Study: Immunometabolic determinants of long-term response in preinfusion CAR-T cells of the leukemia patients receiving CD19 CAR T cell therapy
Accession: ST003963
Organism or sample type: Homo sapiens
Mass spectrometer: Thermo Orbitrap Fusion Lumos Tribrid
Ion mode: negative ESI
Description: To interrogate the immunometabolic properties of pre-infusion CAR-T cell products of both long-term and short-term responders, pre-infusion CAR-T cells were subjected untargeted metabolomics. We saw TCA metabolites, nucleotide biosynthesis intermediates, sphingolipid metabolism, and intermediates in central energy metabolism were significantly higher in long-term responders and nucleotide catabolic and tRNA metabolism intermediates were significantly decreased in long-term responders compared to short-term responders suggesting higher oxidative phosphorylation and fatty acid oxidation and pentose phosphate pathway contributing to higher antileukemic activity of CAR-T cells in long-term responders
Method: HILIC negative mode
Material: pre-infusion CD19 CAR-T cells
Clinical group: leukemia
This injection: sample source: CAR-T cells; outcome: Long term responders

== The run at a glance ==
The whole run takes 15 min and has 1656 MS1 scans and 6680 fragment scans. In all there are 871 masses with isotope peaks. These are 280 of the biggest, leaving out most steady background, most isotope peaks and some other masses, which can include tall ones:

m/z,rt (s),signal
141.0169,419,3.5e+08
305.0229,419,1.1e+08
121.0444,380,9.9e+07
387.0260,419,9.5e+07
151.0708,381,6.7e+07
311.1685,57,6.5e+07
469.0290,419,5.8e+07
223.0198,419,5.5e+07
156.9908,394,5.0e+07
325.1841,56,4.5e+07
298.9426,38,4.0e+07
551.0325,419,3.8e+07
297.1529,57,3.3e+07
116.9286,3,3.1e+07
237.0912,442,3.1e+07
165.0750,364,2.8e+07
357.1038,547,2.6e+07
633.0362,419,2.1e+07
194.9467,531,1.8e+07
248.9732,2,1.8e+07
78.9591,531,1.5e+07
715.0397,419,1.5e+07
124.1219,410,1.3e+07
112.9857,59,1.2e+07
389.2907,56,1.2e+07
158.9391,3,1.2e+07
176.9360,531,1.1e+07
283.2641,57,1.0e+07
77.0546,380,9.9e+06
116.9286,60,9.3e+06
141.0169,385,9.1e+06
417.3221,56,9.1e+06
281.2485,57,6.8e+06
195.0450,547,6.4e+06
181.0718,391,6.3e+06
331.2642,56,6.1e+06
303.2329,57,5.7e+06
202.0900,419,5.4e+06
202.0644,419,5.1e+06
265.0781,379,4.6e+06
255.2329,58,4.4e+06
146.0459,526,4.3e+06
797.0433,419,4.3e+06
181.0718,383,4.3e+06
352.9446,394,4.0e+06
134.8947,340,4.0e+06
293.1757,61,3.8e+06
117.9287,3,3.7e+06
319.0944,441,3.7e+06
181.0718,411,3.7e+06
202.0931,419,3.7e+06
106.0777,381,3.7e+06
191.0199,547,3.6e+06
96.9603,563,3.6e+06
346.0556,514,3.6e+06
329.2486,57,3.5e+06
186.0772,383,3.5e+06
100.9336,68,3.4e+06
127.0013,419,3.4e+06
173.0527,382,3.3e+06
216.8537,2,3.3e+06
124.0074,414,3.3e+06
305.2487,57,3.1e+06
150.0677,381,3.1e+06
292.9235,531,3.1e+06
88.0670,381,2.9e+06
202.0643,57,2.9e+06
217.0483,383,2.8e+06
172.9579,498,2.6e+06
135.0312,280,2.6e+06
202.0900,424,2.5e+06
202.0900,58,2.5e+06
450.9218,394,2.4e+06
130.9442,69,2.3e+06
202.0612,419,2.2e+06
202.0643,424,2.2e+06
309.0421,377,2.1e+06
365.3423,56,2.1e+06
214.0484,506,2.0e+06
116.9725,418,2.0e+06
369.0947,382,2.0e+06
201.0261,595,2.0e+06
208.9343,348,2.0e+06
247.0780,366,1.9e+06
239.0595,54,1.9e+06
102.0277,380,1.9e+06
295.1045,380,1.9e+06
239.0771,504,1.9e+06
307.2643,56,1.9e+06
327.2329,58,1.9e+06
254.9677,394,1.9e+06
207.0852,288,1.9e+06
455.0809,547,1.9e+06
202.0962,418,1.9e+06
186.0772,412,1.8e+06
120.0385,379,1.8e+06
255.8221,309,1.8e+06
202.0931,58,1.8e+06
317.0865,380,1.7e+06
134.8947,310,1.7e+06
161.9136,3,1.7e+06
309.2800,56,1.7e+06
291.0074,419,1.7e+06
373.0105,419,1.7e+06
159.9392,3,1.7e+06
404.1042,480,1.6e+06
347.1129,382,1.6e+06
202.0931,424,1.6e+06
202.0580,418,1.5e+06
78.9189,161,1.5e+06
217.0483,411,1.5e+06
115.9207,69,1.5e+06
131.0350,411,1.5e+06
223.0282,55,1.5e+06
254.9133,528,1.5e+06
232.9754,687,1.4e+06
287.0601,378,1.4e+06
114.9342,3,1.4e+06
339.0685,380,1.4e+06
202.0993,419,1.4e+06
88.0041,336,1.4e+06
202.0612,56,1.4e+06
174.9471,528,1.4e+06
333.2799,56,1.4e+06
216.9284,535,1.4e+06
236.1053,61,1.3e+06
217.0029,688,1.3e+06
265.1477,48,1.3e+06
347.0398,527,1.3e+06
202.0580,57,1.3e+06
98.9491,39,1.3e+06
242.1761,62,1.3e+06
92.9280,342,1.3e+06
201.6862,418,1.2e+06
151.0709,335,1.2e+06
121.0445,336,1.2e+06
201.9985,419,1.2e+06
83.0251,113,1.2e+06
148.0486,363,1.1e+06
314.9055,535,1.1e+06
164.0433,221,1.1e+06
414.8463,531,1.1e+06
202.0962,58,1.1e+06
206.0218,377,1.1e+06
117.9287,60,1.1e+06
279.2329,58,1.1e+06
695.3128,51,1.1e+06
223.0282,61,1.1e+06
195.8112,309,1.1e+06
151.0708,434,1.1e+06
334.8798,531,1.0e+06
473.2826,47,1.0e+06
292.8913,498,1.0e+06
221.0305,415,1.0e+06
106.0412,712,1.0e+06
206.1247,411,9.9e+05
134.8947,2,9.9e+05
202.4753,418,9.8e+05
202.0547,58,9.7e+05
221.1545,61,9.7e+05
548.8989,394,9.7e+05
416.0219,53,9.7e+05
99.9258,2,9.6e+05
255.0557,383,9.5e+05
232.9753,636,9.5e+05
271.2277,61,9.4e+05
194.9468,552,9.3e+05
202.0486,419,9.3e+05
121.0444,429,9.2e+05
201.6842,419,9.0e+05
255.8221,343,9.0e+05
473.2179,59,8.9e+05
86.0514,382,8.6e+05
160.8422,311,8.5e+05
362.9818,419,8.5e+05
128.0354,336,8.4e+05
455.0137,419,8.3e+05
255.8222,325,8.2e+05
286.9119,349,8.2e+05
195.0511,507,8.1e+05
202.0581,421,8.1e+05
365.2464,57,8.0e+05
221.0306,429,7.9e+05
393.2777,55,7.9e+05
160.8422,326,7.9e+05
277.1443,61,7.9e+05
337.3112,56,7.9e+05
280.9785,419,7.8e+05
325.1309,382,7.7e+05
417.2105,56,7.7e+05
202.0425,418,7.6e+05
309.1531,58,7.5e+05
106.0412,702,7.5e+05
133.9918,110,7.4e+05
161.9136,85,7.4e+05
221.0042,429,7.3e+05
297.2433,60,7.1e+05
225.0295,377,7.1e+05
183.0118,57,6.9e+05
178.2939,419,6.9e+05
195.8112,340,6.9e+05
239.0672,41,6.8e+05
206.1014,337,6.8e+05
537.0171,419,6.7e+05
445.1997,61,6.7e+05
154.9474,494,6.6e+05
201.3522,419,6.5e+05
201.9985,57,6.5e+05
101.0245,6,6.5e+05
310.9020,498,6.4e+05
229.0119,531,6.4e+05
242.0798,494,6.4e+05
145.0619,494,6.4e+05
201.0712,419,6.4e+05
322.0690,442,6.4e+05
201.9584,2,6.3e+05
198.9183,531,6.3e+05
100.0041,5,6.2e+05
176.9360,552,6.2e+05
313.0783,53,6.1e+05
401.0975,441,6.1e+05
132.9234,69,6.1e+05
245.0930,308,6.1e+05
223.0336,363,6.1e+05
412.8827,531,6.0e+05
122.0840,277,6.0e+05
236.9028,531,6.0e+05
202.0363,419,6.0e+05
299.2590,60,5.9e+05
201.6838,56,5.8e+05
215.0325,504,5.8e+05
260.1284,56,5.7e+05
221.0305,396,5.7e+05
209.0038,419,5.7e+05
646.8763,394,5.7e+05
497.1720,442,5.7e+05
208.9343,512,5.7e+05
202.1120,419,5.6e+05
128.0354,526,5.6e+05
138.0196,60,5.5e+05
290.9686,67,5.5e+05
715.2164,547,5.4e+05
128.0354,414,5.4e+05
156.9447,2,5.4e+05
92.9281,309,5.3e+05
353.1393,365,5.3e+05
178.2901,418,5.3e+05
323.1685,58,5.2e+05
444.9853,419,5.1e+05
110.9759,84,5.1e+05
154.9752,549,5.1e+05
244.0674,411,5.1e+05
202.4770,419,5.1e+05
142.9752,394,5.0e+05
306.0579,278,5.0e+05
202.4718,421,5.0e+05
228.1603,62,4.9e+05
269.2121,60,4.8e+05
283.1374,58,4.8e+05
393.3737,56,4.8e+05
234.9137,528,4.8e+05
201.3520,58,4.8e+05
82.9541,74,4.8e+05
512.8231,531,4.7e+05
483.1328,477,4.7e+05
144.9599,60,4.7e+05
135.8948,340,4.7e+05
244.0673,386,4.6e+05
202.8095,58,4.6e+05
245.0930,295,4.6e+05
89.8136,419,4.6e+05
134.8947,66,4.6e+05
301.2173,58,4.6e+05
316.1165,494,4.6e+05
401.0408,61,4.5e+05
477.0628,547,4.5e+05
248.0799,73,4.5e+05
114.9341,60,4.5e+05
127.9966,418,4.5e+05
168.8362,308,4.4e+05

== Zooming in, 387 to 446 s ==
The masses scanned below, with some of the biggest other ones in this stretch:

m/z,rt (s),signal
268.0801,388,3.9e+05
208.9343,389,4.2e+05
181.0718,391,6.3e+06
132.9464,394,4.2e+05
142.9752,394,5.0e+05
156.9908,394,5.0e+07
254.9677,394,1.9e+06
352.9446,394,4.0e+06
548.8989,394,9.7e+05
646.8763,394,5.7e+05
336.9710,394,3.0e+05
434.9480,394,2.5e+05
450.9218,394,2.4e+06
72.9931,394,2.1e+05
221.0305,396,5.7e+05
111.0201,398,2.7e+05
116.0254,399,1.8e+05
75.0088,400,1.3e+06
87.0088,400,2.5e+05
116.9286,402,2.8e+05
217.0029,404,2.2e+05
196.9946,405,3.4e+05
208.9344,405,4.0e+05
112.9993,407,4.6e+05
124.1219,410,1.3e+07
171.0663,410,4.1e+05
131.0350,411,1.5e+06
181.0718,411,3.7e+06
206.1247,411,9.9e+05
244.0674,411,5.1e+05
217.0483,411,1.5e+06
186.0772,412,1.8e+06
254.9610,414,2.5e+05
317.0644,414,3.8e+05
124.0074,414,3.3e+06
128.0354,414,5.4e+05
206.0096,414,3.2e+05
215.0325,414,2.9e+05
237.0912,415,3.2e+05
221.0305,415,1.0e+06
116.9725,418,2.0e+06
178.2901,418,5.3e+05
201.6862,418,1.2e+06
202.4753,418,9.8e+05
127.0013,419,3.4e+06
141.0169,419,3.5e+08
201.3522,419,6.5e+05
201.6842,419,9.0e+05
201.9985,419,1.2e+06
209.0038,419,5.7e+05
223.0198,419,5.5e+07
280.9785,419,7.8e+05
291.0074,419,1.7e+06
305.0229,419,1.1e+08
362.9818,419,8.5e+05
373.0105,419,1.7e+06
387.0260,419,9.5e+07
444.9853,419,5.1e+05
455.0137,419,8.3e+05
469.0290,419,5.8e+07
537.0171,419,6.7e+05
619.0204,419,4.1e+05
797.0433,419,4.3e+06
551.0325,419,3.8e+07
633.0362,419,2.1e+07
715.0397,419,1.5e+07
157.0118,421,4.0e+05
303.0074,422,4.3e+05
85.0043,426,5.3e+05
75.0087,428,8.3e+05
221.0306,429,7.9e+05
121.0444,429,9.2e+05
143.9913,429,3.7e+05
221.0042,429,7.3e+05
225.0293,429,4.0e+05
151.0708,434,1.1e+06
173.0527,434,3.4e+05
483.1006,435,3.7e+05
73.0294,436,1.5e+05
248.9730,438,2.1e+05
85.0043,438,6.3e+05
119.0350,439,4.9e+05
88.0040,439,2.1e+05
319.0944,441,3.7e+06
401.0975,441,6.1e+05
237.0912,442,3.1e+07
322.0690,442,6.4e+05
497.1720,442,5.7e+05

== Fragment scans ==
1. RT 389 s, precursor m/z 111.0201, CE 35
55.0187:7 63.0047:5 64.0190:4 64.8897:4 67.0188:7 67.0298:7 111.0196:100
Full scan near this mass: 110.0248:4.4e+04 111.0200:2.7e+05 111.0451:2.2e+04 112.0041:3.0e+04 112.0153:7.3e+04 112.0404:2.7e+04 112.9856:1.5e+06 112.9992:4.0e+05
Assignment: Composition C4H3N2O2-; not identified further.

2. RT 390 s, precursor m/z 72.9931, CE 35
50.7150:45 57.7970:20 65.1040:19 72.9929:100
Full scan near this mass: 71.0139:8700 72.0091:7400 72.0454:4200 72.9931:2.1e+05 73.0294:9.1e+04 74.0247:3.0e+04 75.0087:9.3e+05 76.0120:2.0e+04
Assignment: Best ion formula, uncertain: C2HO3-. May be an in-source fragment.

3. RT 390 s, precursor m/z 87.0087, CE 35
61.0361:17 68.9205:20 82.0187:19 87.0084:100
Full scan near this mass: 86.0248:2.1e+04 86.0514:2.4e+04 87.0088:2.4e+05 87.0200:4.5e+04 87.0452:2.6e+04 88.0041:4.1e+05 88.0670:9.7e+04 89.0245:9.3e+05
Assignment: Composition C3H3O3-; not identified further.

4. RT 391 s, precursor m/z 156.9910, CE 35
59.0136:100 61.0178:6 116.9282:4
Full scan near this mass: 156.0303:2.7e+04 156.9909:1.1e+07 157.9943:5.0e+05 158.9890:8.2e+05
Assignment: Mass differences fit H3PO4 to 59.0136. Low-mass fragments fit 59.0136 C2H3O2-.

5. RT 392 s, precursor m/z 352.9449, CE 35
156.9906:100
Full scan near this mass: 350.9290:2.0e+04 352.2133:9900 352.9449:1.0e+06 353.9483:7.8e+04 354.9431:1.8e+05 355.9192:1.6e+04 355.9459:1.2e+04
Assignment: Probably not a sample metabolite as such: salt cluster ion, C6H12O10PK2-. This scan alone may not settle the call.

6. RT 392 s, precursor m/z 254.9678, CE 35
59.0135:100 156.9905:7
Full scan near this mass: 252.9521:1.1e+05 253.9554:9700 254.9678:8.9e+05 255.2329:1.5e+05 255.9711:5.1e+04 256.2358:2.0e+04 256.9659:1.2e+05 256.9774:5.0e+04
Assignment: Probably not a sample metabolite as such: salt cluster ion, C6H9O6K2-.

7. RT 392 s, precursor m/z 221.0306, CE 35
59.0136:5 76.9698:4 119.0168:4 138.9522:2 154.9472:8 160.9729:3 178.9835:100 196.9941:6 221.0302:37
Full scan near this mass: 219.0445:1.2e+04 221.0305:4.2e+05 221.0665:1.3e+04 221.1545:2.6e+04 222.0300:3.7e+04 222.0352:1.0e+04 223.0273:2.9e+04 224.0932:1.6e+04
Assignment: Likely inorganic or metal-containing ion. This scan alone may not settle the call.

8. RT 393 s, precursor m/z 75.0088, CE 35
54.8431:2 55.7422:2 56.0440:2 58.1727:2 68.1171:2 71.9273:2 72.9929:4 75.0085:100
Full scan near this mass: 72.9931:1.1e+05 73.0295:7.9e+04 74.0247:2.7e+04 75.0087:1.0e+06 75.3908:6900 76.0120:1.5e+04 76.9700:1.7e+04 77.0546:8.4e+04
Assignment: Likely formula C2H4O3 ([M-H]-, ion C2H3O3-).

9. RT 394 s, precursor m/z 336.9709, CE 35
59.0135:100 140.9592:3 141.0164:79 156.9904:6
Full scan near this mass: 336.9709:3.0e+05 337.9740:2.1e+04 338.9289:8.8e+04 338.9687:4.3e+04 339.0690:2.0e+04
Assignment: Probably not a sample metabolite as such: salt cluster ion, C8H12O8NaK2-.

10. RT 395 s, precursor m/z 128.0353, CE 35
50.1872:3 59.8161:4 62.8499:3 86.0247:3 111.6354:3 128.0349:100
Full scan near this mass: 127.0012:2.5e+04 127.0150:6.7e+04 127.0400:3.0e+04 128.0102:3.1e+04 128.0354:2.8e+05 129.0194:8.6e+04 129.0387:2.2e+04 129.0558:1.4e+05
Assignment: Composition C5H6NO3-; not identified further. This scan alone may not settle the call.

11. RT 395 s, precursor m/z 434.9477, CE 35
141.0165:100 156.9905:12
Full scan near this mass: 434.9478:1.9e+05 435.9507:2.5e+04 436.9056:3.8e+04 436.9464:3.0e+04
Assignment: Probably not a sample metabolite as such: salt cluster ion, C8H15O12PNaK2-.

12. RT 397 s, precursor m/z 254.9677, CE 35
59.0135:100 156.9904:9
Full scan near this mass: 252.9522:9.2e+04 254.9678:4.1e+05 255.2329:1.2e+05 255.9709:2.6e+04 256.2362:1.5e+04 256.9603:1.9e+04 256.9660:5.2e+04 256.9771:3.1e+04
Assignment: Probably not a sample metabolite as such: salt cluster ion, C6H9O6K2-.

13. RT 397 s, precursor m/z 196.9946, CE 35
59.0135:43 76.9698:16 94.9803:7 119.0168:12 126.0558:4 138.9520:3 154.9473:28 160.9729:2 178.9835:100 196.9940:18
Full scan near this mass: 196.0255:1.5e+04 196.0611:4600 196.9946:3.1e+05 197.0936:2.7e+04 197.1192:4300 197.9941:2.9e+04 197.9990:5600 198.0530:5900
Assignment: Mass differences fit H2O to 178.9835, C3H6 to 154.9473. Candidate ion formulas, none certain: C5H9O4S2-, score 0.83. The first would be C5H10O4S2 as [M-H]-. Assuming C5H9O4S2-: peaks explained: 178.9835 C5H7O3S2-, 154.9473 C2H3O4S2-, 119.0168 C4H7O2S-, 94.9803 CH3O3S-, 76.9698 CHO2S-, 59.0135 C2H3O2-.

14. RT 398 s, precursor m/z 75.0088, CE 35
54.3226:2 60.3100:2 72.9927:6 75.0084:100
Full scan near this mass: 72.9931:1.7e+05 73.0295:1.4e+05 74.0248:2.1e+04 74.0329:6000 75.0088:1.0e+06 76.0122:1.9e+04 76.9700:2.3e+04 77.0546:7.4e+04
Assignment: Composition C2H3O3-; not identified further. This scan alone may not settle the call.

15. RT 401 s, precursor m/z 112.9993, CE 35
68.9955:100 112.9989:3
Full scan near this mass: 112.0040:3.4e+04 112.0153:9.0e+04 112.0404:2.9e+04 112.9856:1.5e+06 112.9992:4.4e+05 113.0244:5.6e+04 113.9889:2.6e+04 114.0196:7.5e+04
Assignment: Best ion formula, uncertain: C3HN2O3-. This scan alone may not settle the call. Some main peaks are unassigned, so the spectrum may be mixed. The spectrum may be mixed.

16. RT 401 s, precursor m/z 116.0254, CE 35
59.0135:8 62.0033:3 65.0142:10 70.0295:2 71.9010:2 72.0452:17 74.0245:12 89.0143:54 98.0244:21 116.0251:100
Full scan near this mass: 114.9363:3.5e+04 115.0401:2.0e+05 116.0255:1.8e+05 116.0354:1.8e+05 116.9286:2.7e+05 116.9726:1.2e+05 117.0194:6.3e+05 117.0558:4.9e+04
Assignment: Likely formula C6H3N3 ([M-H]-, ion C6H2N3-). The spectrum may be mixed.

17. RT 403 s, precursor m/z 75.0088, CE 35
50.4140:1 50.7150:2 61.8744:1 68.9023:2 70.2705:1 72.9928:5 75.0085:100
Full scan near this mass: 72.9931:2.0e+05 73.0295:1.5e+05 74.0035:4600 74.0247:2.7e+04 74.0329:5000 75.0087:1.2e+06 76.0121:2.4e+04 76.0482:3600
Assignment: Composition C2H3O3-; not identified further. This scan alone may not settle the call.

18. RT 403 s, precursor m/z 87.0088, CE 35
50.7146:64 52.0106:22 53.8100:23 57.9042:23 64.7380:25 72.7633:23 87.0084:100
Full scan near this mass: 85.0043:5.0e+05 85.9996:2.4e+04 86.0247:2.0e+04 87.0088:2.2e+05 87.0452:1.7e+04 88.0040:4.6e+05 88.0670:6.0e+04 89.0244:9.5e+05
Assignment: Composition C3H3O3-; not identified further. This scan alone may not settle the call. Some main peaks are unassigned, so the spectrum may be mixed.

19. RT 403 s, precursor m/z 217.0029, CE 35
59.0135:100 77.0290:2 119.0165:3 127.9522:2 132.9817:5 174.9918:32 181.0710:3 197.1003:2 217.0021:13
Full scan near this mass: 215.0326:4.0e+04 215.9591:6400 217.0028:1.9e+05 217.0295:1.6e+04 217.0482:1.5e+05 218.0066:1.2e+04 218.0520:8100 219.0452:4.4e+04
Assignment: Mass differences fit C2H2O to 174.9918. Low-mass fragments fit 59.0135 C2H3O2-.

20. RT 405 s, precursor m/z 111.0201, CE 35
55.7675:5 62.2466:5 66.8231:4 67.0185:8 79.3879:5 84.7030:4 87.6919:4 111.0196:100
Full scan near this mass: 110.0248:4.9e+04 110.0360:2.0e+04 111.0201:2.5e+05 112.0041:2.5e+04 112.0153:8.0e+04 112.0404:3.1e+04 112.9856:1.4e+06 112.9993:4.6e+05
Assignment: Composition C4H3N2O2-; not identified further. This scan alone may not settle the call.

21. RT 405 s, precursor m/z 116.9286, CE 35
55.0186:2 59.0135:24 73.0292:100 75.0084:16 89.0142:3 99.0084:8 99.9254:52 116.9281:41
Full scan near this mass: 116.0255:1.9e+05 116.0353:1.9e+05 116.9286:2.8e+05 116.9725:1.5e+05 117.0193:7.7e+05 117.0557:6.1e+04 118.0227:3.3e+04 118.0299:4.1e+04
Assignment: Not annotated. The spectrum may be mixed.

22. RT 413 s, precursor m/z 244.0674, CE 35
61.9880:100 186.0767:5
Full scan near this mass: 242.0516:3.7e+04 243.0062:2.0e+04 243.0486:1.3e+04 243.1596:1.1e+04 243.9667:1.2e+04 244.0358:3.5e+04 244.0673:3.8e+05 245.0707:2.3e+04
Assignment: Best ion formula, uncertain: C6H14NO9-.

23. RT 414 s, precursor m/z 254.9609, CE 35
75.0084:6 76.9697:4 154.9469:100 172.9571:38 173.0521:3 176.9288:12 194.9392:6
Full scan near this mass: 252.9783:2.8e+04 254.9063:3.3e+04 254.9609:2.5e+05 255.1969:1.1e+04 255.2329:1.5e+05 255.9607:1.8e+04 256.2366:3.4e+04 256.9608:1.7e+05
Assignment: Likely inorganic or metal-containing ion.

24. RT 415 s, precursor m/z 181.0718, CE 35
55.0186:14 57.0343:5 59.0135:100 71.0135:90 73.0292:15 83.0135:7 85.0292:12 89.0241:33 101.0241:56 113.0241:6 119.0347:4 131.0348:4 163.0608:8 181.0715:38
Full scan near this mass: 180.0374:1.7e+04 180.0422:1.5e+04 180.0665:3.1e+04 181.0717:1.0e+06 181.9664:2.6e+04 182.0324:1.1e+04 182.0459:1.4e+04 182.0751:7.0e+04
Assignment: Tentative: Mannitol (C6H14O6, [M-H]-), OCC(O)C(O)C(O)C(O)CO, or a close isomer. Class: Organooxygen compounds.
Annotated peaks: 55.0186 C3H3O-; 57.0343 C3H5O-; 59.0135 C2H3O2-; 71.0135 C3H3O2-; 73.0292 C3H5O2-; 83.0135 C4H3O2-; 85.0292 C4H5O2-; 89.0241 C3H5O3- loss of C3H8O3; 101.0241 C4H5O3-; 113.0241 C5H5O3-; 119.0347 C4H7O4- loss of C2H6O2; 131.0348 C5H7O4-; 163.0608 C6H11O5- loss of H2O; 181.0715 C6H13O6- precursor

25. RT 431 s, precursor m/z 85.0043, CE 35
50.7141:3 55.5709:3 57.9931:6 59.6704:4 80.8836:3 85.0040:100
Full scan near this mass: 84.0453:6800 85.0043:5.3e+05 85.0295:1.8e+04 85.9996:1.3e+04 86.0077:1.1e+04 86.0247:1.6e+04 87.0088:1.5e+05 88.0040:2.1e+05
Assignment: Likely formula C2H2N2O2 ([M-H]-, ion C2HN2O2-).

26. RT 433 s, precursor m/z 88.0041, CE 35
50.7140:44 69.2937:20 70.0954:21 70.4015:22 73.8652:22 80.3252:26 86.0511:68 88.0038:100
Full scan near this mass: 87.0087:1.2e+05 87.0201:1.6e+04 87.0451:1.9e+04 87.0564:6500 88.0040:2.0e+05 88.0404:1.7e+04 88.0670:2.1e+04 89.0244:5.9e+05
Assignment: Composition C2H2NO3-; not identified further. This scan alone may not settle the call. Some main peaks are unassigned, so the spectrum may be mixed.

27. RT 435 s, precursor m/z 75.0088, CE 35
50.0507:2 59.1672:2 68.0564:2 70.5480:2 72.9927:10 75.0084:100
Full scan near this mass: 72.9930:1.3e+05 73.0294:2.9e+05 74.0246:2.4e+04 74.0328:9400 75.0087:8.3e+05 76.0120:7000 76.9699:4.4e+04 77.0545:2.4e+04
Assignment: Likely formula C2H4O3 ([M-H]-, ion C2H3O3-).

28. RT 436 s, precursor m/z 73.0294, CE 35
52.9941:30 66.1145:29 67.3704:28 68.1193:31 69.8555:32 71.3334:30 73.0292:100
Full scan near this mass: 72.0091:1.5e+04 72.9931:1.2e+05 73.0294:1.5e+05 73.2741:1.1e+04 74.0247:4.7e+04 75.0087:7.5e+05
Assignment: Composition C3H5O2-; not identified further. This ion alone may not settle the call.

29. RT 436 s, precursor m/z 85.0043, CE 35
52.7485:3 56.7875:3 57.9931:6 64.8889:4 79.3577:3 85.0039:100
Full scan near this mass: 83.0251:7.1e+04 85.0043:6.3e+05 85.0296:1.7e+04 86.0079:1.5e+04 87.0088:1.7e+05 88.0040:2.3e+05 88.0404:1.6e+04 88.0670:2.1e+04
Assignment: Composition C2HN2O2-; not identified further. This scan alone may not settle the call.

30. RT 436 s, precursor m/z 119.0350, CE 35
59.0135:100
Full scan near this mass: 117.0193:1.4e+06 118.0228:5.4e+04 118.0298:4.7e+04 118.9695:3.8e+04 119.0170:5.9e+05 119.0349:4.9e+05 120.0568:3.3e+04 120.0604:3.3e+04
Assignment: Composition C4H7O4-; not identified further. This scan alone may not settle the call. The spectrum may be mixed.
Annotated peaks: 59.0135 C2H3O2- loss of C2H4O2

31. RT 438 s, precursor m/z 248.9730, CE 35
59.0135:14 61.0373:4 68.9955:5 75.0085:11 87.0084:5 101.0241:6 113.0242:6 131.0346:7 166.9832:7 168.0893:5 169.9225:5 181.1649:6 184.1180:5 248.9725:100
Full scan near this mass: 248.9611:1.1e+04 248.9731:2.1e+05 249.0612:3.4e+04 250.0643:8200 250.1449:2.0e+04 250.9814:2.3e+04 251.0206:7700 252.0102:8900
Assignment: Best ion formula, uncertain: C9H7Cl2O4-.
Annotated peaks: 59.0135 C2H3O2-; 75.0085 C2H3O3-; 87.0084 C3H3O3-; 101.0241 C4H5O3-; 113.0242 C5H5O3-; 131.0346 C5H7O4-; 248.9725 C9H7Cl2O4- precursor

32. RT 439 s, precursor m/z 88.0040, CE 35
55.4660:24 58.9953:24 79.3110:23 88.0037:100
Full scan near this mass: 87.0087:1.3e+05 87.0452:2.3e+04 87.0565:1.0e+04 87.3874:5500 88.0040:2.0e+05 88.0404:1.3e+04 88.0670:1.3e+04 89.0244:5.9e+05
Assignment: Composition C2H2NO3-; not identified further. This scan alone may not settle the call.

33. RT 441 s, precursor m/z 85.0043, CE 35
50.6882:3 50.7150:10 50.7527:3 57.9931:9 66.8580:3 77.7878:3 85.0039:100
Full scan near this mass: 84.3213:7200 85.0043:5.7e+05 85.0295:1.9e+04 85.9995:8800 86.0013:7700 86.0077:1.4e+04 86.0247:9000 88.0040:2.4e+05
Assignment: Composition C2HN2O2-; not identified further. This scan alone may not settle the call.

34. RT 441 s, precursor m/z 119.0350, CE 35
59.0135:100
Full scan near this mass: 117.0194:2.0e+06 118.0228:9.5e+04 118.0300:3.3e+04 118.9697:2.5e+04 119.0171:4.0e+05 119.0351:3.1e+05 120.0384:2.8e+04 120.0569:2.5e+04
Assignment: Composition C4H7O4-; not identified further. This scan alone may not settle the call. The spectrum may be mixed.
Annotated peaks: 59.0135 C2H3O2- loss of C2H4O2

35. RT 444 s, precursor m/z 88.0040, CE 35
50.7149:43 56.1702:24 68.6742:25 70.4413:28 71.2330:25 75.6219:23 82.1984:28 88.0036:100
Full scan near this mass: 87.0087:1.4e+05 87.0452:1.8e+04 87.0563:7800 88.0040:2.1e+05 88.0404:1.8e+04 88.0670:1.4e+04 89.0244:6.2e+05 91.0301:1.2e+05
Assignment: Composition C2H2NO3-; not identified further. This scan alone may not settle the call. Some main peaks are unassigned, so the spectrum may be mixed.

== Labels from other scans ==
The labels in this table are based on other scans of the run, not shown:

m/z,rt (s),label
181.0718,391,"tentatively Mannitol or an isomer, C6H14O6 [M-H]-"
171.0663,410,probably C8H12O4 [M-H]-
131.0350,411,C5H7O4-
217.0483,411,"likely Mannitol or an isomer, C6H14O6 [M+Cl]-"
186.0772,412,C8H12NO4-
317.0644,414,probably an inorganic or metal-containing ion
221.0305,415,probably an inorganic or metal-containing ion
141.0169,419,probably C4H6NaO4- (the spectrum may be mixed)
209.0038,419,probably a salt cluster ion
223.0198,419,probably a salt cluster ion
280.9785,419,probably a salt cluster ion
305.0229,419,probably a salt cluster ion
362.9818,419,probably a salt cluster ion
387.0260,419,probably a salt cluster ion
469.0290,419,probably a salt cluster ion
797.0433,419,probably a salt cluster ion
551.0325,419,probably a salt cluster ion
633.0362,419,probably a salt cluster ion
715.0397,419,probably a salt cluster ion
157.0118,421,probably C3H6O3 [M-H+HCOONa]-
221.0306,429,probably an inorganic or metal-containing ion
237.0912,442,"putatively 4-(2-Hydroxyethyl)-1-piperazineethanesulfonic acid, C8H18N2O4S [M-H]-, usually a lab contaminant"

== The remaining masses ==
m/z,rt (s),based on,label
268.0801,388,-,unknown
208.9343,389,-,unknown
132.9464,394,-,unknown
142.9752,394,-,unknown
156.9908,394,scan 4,unknown
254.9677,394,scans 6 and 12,probably a salt cluster ion
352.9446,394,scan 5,probably a salt cluster ion
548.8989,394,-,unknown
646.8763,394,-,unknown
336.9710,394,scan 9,probably a salt cluster ion
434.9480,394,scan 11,probably a salt cluster ion
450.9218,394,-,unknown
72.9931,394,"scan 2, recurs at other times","tentatively C2HO3- (perhaps background, or a peak's tail)"
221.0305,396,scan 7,probably an inorganic or metal-containing ion
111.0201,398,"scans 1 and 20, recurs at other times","probably C4H3N2O2- (perhaps background, or a peak's tail)"
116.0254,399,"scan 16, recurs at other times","probably C6H3N3 [M-H]- (the spectrum may be mixed) (perhaps background, or a peak's tail)"
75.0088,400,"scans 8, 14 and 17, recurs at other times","probably C2H4O3 [M-H]- (perhaps background, or a peak's tail)"
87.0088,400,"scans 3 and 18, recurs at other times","probably C3H3O3- (perhaps background, or a peak's tail)"
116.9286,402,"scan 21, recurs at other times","unknown (perhaps background, or a peak's tail)"
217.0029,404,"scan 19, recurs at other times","unknown (perhaps background, or a peak's tail)"
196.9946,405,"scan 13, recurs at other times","unknown (perhaps background, or a peak's tail)"
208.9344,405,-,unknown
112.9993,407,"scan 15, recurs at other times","tentatively C3HN2O3- (the spectrum may be mixed) (perhaps background, or a peak's tail)"
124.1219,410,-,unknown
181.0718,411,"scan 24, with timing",probably [M-H]- of the molecule that gives 217.0483 (likely Mannitol or an isomer)
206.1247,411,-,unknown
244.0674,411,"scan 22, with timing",probably [M+NO3]- of the molecule that gives 217.0483 (likely Mannitol or an isomer)
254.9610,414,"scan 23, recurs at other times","probably an inorganic or metal-containing ion (perhaps background, or a peak's tail)"
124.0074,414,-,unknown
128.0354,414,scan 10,probably C5H6NO3-
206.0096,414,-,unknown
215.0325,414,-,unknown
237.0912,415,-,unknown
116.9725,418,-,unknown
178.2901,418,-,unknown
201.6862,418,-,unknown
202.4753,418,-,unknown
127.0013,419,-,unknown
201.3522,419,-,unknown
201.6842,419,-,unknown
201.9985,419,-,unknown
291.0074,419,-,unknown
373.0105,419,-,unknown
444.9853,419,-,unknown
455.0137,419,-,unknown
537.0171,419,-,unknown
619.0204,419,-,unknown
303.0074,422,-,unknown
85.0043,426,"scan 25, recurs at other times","probably C2H2N2O2 [M-H]- (perhaps background, or a peak's tail)"
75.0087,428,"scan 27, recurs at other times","probably C2H4O3 [M-H]- (perhaps background, or a peak's tail)"
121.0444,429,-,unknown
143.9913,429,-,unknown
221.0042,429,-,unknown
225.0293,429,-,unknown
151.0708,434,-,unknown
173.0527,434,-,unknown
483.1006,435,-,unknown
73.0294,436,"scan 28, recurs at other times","probably C3H5O2- (perhaps background, or a peak's tail)"
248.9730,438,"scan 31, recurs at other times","tentatively C9H7Cl2O4- (perhaps background, or a peak's tail)"
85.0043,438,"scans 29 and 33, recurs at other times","probably C2HN2O2- (perhaps background, or a peak's tail)"
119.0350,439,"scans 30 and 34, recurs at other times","probably C4H7O4- (the spectrum may be mixed) (perhaps background, or a peak's tail)"
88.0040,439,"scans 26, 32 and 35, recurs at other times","probably C2H2NO3- (the spectrum may be mixed) (perhaps background, or a peak's tail)"
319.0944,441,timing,"probably [M-H+CH3COONa]- of the molecule that gives 237.0912 (C8H18N2O4S), usually a lab contaminant"
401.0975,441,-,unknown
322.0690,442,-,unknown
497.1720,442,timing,"probably [2M+Na-2H]- of the molecule that gives 237.0912 (C8H18N2O4S), usually a lab contaminant"

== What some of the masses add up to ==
- At 411 s, 3 masses probably come from one molecule, likely Mannitol or an isomer (C6H14O6): 217.0483 [M+Cl]-, 181.0718 [M-H]- and 244.0674 [M+NO3]-.
- At 442 s, 3 masses probably come from one molecule, putatively 4-(2-Hydroxyethyl)-1-piperazineethanesulfonic acid (C8H18N2O4S), usually a lab contaminant: 237.0912 [M-H]-, 319.0944 [M-H+CH3COONa]- and 497.1720 [2M+Na-2H]-.